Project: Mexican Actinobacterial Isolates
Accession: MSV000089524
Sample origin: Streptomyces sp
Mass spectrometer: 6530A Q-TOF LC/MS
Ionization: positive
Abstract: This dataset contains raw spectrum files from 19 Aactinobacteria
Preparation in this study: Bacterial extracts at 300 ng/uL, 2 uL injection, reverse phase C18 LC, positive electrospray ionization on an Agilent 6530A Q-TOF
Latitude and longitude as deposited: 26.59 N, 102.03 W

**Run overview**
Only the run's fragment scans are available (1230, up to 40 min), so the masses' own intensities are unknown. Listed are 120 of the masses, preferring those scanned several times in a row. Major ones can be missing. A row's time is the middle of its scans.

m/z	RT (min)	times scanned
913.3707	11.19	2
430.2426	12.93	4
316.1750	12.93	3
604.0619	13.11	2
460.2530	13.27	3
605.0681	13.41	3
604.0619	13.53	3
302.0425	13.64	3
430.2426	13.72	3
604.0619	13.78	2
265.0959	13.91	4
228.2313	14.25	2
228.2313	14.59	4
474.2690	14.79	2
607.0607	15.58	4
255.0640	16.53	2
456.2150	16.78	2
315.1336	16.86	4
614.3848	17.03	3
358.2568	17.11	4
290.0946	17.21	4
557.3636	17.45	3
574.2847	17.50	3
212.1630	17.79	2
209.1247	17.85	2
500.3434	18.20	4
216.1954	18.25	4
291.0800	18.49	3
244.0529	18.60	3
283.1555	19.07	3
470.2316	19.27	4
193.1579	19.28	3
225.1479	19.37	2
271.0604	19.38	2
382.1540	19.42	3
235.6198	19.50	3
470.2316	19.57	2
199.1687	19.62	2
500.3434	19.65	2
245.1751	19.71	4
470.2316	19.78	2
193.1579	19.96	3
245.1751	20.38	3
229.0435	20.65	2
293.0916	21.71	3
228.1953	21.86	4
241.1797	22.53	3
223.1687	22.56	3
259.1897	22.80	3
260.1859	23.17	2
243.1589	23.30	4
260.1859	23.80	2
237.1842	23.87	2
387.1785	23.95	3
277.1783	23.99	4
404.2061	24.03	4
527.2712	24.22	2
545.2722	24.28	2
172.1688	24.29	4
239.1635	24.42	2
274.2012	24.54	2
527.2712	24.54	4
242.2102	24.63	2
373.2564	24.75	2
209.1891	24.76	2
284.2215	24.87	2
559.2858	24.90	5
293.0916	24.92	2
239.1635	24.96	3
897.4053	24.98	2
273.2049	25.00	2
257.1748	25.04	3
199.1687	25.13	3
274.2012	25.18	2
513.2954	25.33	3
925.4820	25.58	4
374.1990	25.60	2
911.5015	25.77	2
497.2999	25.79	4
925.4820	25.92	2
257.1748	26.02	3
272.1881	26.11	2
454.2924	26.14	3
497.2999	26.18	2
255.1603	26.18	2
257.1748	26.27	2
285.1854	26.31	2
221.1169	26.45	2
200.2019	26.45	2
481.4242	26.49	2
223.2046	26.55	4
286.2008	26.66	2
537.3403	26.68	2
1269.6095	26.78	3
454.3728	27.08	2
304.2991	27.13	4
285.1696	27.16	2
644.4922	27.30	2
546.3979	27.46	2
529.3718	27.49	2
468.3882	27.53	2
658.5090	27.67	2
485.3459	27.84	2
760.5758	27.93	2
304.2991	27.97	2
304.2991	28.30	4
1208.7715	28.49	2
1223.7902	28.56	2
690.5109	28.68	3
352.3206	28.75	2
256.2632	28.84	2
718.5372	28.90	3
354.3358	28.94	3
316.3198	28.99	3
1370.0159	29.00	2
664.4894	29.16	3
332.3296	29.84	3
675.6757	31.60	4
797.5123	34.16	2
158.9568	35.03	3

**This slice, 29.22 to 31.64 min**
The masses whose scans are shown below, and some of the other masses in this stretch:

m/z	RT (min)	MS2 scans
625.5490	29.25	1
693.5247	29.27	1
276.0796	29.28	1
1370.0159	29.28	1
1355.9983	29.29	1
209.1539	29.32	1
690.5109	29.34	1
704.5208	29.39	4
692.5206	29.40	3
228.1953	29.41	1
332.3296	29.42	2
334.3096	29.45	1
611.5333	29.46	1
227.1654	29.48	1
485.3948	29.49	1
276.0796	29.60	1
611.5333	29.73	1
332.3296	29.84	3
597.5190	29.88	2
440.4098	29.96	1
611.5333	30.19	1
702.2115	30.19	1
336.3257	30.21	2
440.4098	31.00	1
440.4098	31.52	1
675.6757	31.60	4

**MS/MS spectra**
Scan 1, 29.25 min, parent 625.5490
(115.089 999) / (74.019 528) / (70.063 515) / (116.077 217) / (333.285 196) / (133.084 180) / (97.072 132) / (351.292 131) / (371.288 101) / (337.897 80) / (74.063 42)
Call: The ion is C37H73N2O5+. A better scan would help confirm this. Much of the strong signal is not assigned to this ion.

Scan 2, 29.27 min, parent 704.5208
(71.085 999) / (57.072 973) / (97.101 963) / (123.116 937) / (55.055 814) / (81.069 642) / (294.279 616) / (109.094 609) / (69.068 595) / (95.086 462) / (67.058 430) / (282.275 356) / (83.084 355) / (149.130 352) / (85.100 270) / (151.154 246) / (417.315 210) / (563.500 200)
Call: Probably PE 33:1, C38H74NO8P, as [M+H]+. Estimated probability 0.74.
Peak formulas, by exact mass: 55.055 C4H7+; 71.085 C5H11+; 81.069 C6H9+; 83.084 C6H11+; 85.100 C6H13+; 95.086 C7H11+; 97.101 C7H13+; 123.116 C9H15+; 282.275 C18H36NO+; 294.279 C19H36NO+; 417.315 C23H46O4P+; 563.500 C36H67O4+

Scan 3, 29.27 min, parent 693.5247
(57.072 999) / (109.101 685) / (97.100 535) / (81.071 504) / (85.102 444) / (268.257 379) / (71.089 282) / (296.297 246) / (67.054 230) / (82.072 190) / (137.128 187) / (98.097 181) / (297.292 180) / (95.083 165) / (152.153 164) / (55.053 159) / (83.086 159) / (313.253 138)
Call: Best ion formula, uncertain: C37H75NO8P+. What was isolated is the M+1 isotope of that ion. Estimated probability 0.65.

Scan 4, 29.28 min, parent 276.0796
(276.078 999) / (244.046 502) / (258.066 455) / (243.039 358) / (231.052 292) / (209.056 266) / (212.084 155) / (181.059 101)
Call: The ion is C13H14N3O2S+. A better scan would help confirm this.

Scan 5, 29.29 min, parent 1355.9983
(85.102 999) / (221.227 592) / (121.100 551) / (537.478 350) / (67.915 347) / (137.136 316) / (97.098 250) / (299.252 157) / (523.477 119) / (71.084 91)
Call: Probably PE 31:0, C36H72NO8P, as [2M+H]+. This ion alone may not settle the call. Estimated probability 0.88.
Peak formulas, by exact mass: 71.084 C5H11+; 85.102 C6H13+; 121.100 C9H13+; 221.227 C16H29+

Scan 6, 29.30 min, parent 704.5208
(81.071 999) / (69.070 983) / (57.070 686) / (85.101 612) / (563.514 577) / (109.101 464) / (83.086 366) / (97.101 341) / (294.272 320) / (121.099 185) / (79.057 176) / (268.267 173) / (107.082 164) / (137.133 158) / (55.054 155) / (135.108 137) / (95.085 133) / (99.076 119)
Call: Best ion formula, uncertain: C38H75NO8P+. Estimated probability 0.84.
Peak formulas, by exact mass: 55.054 C4H7+; 57.070 C4H9+; 69.070 C5H9+; 81.071 C6H9+; 83.086 C6H11+; 85.101 C6H13+; 95.085 C7H11+; 97.101 C7H13+; 109.101 C8H13+; 137.133 C10H17+; 563.514 C33H72O4P+

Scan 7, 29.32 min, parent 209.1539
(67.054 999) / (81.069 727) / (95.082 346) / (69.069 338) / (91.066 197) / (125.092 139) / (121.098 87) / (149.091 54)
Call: Best ion formula, uncertain: C13H21O2+. Estimated probability 0.67.
Peak formulas, by exact mass: 67.054 C5H7+; 69.069 C5H9+; 81.069 C6H9+

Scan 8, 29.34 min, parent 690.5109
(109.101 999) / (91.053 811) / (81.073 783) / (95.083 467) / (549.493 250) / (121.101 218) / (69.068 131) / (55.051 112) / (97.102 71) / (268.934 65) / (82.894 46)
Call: The ion is C37H73NO8P+. A better scan would help confirm this. Estimated probability 0.93.
Peak formulas, by exact mass: 69.068 C5H9+; 91.053 C7H7+; 97.102 C7H13+; 109.101 C8H13+; 121.101 C9H13+; 549.493 C35H65O4+

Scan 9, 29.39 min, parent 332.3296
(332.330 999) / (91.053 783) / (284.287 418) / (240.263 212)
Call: [M]+ of C23H42N; a weak lead is Benzyl-dimethyl-tetradecylammonium, CCCCCCCCCCCCCC[N+](C)(C)Cc1ccccc1 or something close to it. Estimated probability 0.64. Class: Benzene and substituted derivatives.
Ranked candidates: Benzyl-dimethyl-tetradecylammonium, CCCCCCCCCCCCCC[N+](C)(C)Cc1ccccc1 as [M]+: 0.32; Piptamine(antibiotic), CCCCCCCCCCCCCCCN(C)Cc1ccccc1 as [M+H]+: 0.05; something else: 0.63
Peak formulas, by exact mass: 91.053 C7H7+; 332.330 C23H42N+ precursor

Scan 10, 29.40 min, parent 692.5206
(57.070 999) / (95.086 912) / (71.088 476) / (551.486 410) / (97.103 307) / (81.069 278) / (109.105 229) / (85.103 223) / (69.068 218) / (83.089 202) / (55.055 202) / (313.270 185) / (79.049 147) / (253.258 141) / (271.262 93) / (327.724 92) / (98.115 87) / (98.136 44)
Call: Probably PE 32:0, C37H74NO8P, as [M+H]+. A better scan would help confirm this. Estimated probability 0.79.
Peak formulas, by exact mass: 55.055 C4H7+; 57.070 C4H9+; 69.068 C5H9+; 81.069 C6H9+; 85.103 C6H13+; 95.086 C7H11+; 271.262 C17H35O2+; 313.270 C19H37O3+

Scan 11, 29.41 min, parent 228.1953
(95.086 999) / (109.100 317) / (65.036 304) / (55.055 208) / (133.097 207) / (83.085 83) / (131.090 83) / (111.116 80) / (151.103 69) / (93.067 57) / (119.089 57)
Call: Best ion formula, uncertain: C13H26NO2+. Estimated probability 0.88.
Peak formulas, by exact mass: 55.055 C4H7+; 83.085 C6H11+; 95.086 C7H11+; 109.100 C8H13+; 111.116 C8H15+

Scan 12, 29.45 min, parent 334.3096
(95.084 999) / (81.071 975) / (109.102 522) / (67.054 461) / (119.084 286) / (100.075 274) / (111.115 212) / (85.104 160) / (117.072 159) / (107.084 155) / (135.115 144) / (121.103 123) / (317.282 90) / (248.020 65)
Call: Best ion formula, uncertain: C22H40NO+. Estimated probability 0.70.
Peak formulas, by exact mass: 67.054 C5H7+; 81.071 C6H9+; 95.084 C7H11+; 100.075 C5H10NO+; 107.084 C8H11+; 109.102 C8H13+; 111.115 C8H15+; 119.084 C9H11+; 121.103 C9H13+; 135.115 C10H15+; 317.282 C22H37O+ (NH3 lost)

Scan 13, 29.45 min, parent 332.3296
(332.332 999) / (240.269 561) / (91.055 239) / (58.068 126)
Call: [M]+ of C23H42N; a weak lead is Benzyl-dimethyl-tetradecylammonium, CCCCCCCCCCCCCC[N+](C)(C)Cc1ccccc1 or something close to it. Estimated probability 0.69.
Peak formulas, by exact mass: 91.055 C7H7+; 240.269 C16H34N+ (C7H8 lost); 332.332 C23H42N+ precursor

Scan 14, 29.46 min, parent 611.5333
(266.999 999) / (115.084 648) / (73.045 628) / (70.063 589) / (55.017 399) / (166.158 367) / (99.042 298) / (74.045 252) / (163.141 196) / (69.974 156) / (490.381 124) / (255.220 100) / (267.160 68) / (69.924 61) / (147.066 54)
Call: The ion is C36H71N2O5+. A better scan would help confirm this.

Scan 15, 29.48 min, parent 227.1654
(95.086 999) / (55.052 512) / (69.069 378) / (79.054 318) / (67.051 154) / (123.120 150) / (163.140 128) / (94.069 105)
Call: The ion is C13H23O3+. Estimated probability 0.90.
Ranked candidates for C13H22O3 [M+H]+: Fresh decan-2-one, CC1CCC(C(C)C)C2(C1)OC(=O)C(C)O2: 0.22; 2-(7-hydroxy-6-methyloctyl)-2H-furan-5-one, CC(O)C(C)CCCCCC1C=CC(=O)O1: 0.04; something else: 0.74
Peak formulas, by exact mass: 55.052 C4H7+; 69.069 C5H9+; 79.054 C6H7+; 95.086 C7H11+

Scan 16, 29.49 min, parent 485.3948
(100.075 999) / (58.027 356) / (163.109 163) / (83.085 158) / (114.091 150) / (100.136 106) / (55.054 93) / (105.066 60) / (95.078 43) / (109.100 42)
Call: Formula candidates: C27H53N2O5+, score 0.53. Under C27H53N2O5+: fragment formulas: 163.109 C6H15N2O3+, 114.091 C6H12NO+, 109.100 C8H13+, 105.066 C3H9N2O2+, 100.075 C5H10NO+, 83.085 C6H11+, 58.027 C2H4NO+, 55.054 C4H7+. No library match.

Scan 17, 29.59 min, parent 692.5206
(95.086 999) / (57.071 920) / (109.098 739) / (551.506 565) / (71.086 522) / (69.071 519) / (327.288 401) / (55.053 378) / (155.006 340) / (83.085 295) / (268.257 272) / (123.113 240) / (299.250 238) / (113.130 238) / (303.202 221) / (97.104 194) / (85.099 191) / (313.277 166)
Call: [M+H]+ of PE 32:0, C37H74NO8P (rule-based lipid annotation).
Peak formulas, by exact mass: 55.053 C4H7+; 57.071 C4H9+; 69.071 C5H9+; 71.086 C5H11+; 83.085 C6H11+; 95.086 C7H11+; 113.130 C8H17+; 327.288 C20H39O3+; 551.506 C35H67O4+

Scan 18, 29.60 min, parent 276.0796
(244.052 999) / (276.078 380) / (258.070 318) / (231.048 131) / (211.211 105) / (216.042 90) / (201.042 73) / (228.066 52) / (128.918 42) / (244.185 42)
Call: Likely formula C13H13N3O2S ([M+H]+, ion C13H14N3O2S+). A better scan would help confirm this. Estimated probability 0.81.
Ranked candidates for C13H13N3O2S [M+H]+: Collismycin A, COc1cc(-c2ccccn2)nc(C=NO)c1SC: 0.28; something else: 0.72
Peak formulas, by exact mass: 244.052 C12H10N3OS+ (CH4O lost); 258.070 C13H12N3OS+ (H2O lost); 276.078 C13H14N3O2S+ precursor

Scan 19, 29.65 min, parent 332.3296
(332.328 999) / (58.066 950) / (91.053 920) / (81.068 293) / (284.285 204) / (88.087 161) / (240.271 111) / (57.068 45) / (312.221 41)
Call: [M]+ of C23H42N; a weak lead is Benzyl-dimethyl-tetradecylammonium, CCCCCCCCCCCCCC[N+](C)(C)Cc1ccccc1 or something close to it. Estimated probability 0.66.
Peak formulas, by exact mass: 57.068 C4H9+; 58.066 C3H8N+; 81.068 C6H9+; 91.053 C7H7+; 240.271 C16H34N+ (C7H8 lost); 332.328 C23H42N+ precursor

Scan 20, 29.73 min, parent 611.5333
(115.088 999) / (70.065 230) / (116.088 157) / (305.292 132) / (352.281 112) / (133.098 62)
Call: Likely NAOrn 15:0/16:0, CCCCCCCCCCCCCCC(=O)OC(CCCCCCCC)CCCCCCC(=O)NC(CCCN)C(=O)O or a close isomer (C36H70N2O5, [M+H]+). Estimated probability 0.84.
Peak formulas, by exact mass: 70.065 C4H8N+; 115.088 C5H11N2O+; 133.098 C5H13N2O2+; 305.292 C20H37N2+; 352.281 C21H38NO3+

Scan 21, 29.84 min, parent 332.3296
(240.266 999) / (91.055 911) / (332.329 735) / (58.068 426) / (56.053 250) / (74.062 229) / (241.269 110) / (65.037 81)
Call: [M]+ of C23H42N; a weak lead is Benzyl-dimethyl-tetradecylammonium, CCCCCCCCCCCCCC[N+](C)(C)Cc1ccccc1 or something close to it. Estimated probability 0.68. Class: Benzene and substituted derivatives.
Peak formulas, by exact mass: 65.037 C5H5+; 91.055 C7H7+; 240.266 C16H34N+ (C7H8 lost); 332.329 C23H42N+ precursor

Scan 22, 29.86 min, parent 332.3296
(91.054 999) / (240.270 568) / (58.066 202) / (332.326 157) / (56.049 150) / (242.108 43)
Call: [M]+ of C23H42N; a weak lead is Benzyl-dimethyl-tetradecylammonium, CCCCCCCCCCCCCC[N+](C)(C)Cc1ccccc1 or something close to it. Estimated probability 0.69.
Peak formulas, by exact mass: 56.049 C3H6N+; 58.066 C3H8N+; 91.054 C7H7+; 240.270 C16H34N+ (C7H8 lost)

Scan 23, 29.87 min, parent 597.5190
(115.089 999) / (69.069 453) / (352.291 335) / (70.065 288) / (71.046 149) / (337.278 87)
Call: Best ion formula, uncertain: C35H69N2O5+. Much of the strong signal is not assigned to this ion.

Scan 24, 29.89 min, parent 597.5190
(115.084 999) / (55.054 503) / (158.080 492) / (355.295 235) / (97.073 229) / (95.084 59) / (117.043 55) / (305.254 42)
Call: Likely formula C35H68N2O5 ([M+H]+, ion C35H69N2O5+). A better scan would help confirm this. Estimated probability 0.74.
Ranked candidates for C35H68N2O5 [M+H]+: 5-amino-2-(9-decanoyloxyicosanoylamino)pentanoic acid, CCCCCCCCCCCC(CCCCCCCC(=O)NC(CCCN)C(=O)O)OC(=O)CCCCCCCCC: 0.19; 5-amino-2-(7-icosanoyloxydecanoylamino)pentanoic acid, CCCCCCCCCCCCCCCCCCCC(=O)OC(CCC)CCCCCC(=O)NC(CCCN)C(=O)O: 0.10; 5-amino-2-(9-undecanoyloxynonadecanoylamino)pentanoic acid, CCCCCCCCCCC(=O)OC(CCCCCCCCCC)CCCCCCCC(=O)NC(CCCN)C(=O)O: 0.07; 5-amino-2-(7-nonadecanoyloxyundecanoylamino)pentanoic acid, CCCCCCCCCCCCCCCCCCC(=O)OC(CCCC)CCCCCC(=O)NC(CCCN)C(=O)O: 0.05; 5-amino-2-(9-dodecanoyloxyoctadecanoylamino)pentanoic acid, CCCCCCCCCCCC(=O)OC(CCCCCCCCC)CCCCCCCC(=O)NC(CCCN)C(=O)O: 0.03; something else: 0.56
Peak formulas, by exact mass: 55.054 C4H7+; 95.084 C7H11+; 158.080 C7H12NO3+; 355.295 C20H39N2O3+

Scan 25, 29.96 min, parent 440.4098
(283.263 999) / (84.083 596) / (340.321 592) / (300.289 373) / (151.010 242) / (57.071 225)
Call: Likely formula C27H53NO3 ([M+H]+, ion C27H54NO3+). Estimated probability 0.81.
Ranked candidates for C27H53NO3 [M+H]+: CCCCCCCCCCCCCCCC(=O)OCCN1C(C)(C)CC(O)CC1(C)C (in silico): 0.22; something else: 0.78
Peak formulas, by exact mass: 57.071 C4H9+; 283.263 C18H35O2+; 300.289 C18H38NO2+; 340.321 C21H42NO2+

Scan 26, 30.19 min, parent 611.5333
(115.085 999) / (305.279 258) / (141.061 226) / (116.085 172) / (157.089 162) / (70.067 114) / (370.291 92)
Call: Likely formula C36H70N2O5 ([M+H]+, ion C36H71N2O5+). A better scan would help confirm this. Estimated probability 0.87.
Ranked candidates for C36H70N2O5 [M+H]+: CCCCCCCCCCCCCCCC(=O)OC(CCCCCCC)CCCCCCC(=O)NC(CCCN)C(=O)O: 0.08; CCCCCCCCCCCCCCCC(=O)OC(CCCCCCCCCCCC)CC(=O)NC(CCCN)C(=O)O (in silico): 0.05; something else: 0.87
Peak formulas, by exact mass: 115.085 C5H11N2O+; 305.279 C16H37N2O3+; 370.291 C21H40NO4+

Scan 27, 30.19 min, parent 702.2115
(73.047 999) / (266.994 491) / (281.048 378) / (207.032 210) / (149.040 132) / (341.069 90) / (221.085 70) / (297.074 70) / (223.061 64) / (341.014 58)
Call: Likely siloxane background ion. Estimated probability 0.95.

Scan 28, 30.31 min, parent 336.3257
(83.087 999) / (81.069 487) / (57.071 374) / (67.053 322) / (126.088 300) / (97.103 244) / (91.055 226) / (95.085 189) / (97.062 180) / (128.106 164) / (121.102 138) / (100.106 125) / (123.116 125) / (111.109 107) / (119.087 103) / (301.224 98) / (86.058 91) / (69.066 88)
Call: Best ion formula, uncertain: C22H42NO+. Estimated probability 0.51.
Peak formulas, by exact mass: 57.071 C4H9+; 67.053 C5H7+; 81.069 C6H9+; 83.087 C6H11+; 86.058 C4H8NO+; 91.055 C7H7+; 95.085 C7H11+; 119.087 C9H11+; 121.102 C9H13+; 123.116 C9H15+; 128.106 C7H14NO+

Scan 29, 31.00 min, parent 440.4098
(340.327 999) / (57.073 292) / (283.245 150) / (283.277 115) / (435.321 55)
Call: The ion is C27H54NO3+. A better scan would help confirm this. Much of the strong signal is not assigned to this ion.

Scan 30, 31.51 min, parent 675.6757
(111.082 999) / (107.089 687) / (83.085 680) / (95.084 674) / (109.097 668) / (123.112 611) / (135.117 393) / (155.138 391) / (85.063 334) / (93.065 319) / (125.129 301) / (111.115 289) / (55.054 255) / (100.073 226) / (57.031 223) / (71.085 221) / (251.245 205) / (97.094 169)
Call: The ion is C44H87N2O2+. A better scan would help confirm this. Estimated probability 0.97.
Peak formulas, by exact mass: 55.054 C4H7+; 71.085 C5H11+; 83.085 C6H11+; 85.063 C5H9O+; 93.065 C2H9N2O2+; 95.084 C7H11+; 111.082 C7H11O+; 111.115 C8H15+; 135.117 C10H15+; 251.245 C16H31N2+

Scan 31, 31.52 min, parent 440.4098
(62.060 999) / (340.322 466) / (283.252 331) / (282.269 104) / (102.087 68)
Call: Likely formula C27H53NO3 ([M+H]+, ion C27H54NO3+). A better scan would help confirm this. Estimated probability 0.88.
Ranked candidates for C27H53NO3 [M+H]+: CCCCCCCCCCCCCCCC(=O)OCCN1C(C)(C)CC(O)CC1(C)C (in silico): 0.16; something else: 0.84
Peak formulas, by exact mass: 62.060 C2H8NO+; 340.322 C21H42NO2+

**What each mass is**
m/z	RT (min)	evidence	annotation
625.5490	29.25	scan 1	probably C37H73N2O5+ (the spectrum may be mixed)
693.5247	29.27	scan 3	perhaps an isotope peak of C37H75NO8P+
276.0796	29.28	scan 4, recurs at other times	probably C13H14N3O2S+ (perhaps background, or a peak's tail)
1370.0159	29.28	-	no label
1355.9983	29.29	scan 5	likely PE 31:0, C36H72NO8P [2M+H]+
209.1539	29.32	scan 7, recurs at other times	tentatively C13H21O2+ (perhaps background, or a peak's tail)
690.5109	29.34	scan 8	probably C37H73NO8P+
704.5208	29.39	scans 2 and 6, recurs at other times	likely PE 33:1, C38H74NO8P [M+H]+ (perhaps background, or a peak's tail)
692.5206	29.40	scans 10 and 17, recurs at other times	likely PE 32:0, C37H74NO8P [M+H]+ (perhaps background, or a peak's tail)
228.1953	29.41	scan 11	tentatively C13H26NO2+
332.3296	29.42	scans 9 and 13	tentatively Benzyl-dimethyl-tetradecylammonium or an isomer, C23H42N [M]+, usually a lab contaminant
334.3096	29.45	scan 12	tentatively C22H40NO+
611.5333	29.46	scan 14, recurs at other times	probably C36H71N2O5+ (perhaps background, or a peak's tail)
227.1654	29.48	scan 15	C13H23O3+
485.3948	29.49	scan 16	no label
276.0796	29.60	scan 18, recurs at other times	probably C13H13N3O2S [M+H]+ (perhaps background, or a peak's tail)
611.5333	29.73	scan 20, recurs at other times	likely NAOrn 15:0/16:0 or an isomer, C36H70N2O5 [M+H]+ (perhaps background, or a peak's tail)
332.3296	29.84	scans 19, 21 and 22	tentatively Benzyl-dimethyl-tetradecylammonium or an isomer, C23H42N [M]+, usually a lab contaminant
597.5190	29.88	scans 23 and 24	probably C35H68N2O5 [M+H]+
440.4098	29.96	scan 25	probably C27H53NO3 [M+H]+
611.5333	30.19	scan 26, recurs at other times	probably C36H70N2O5 [M+H]+ (perhaps background, or a peak's tail)
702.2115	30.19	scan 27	probably a siloxane background ion
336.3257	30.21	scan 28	tentatively C22H42NO+
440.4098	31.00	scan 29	probably C27H54NO3+ (the spectrum may be mixed)
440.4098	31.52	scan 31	probably C27H53NO3 [M+H]+
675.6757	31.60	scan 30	probably C44H87N2O2+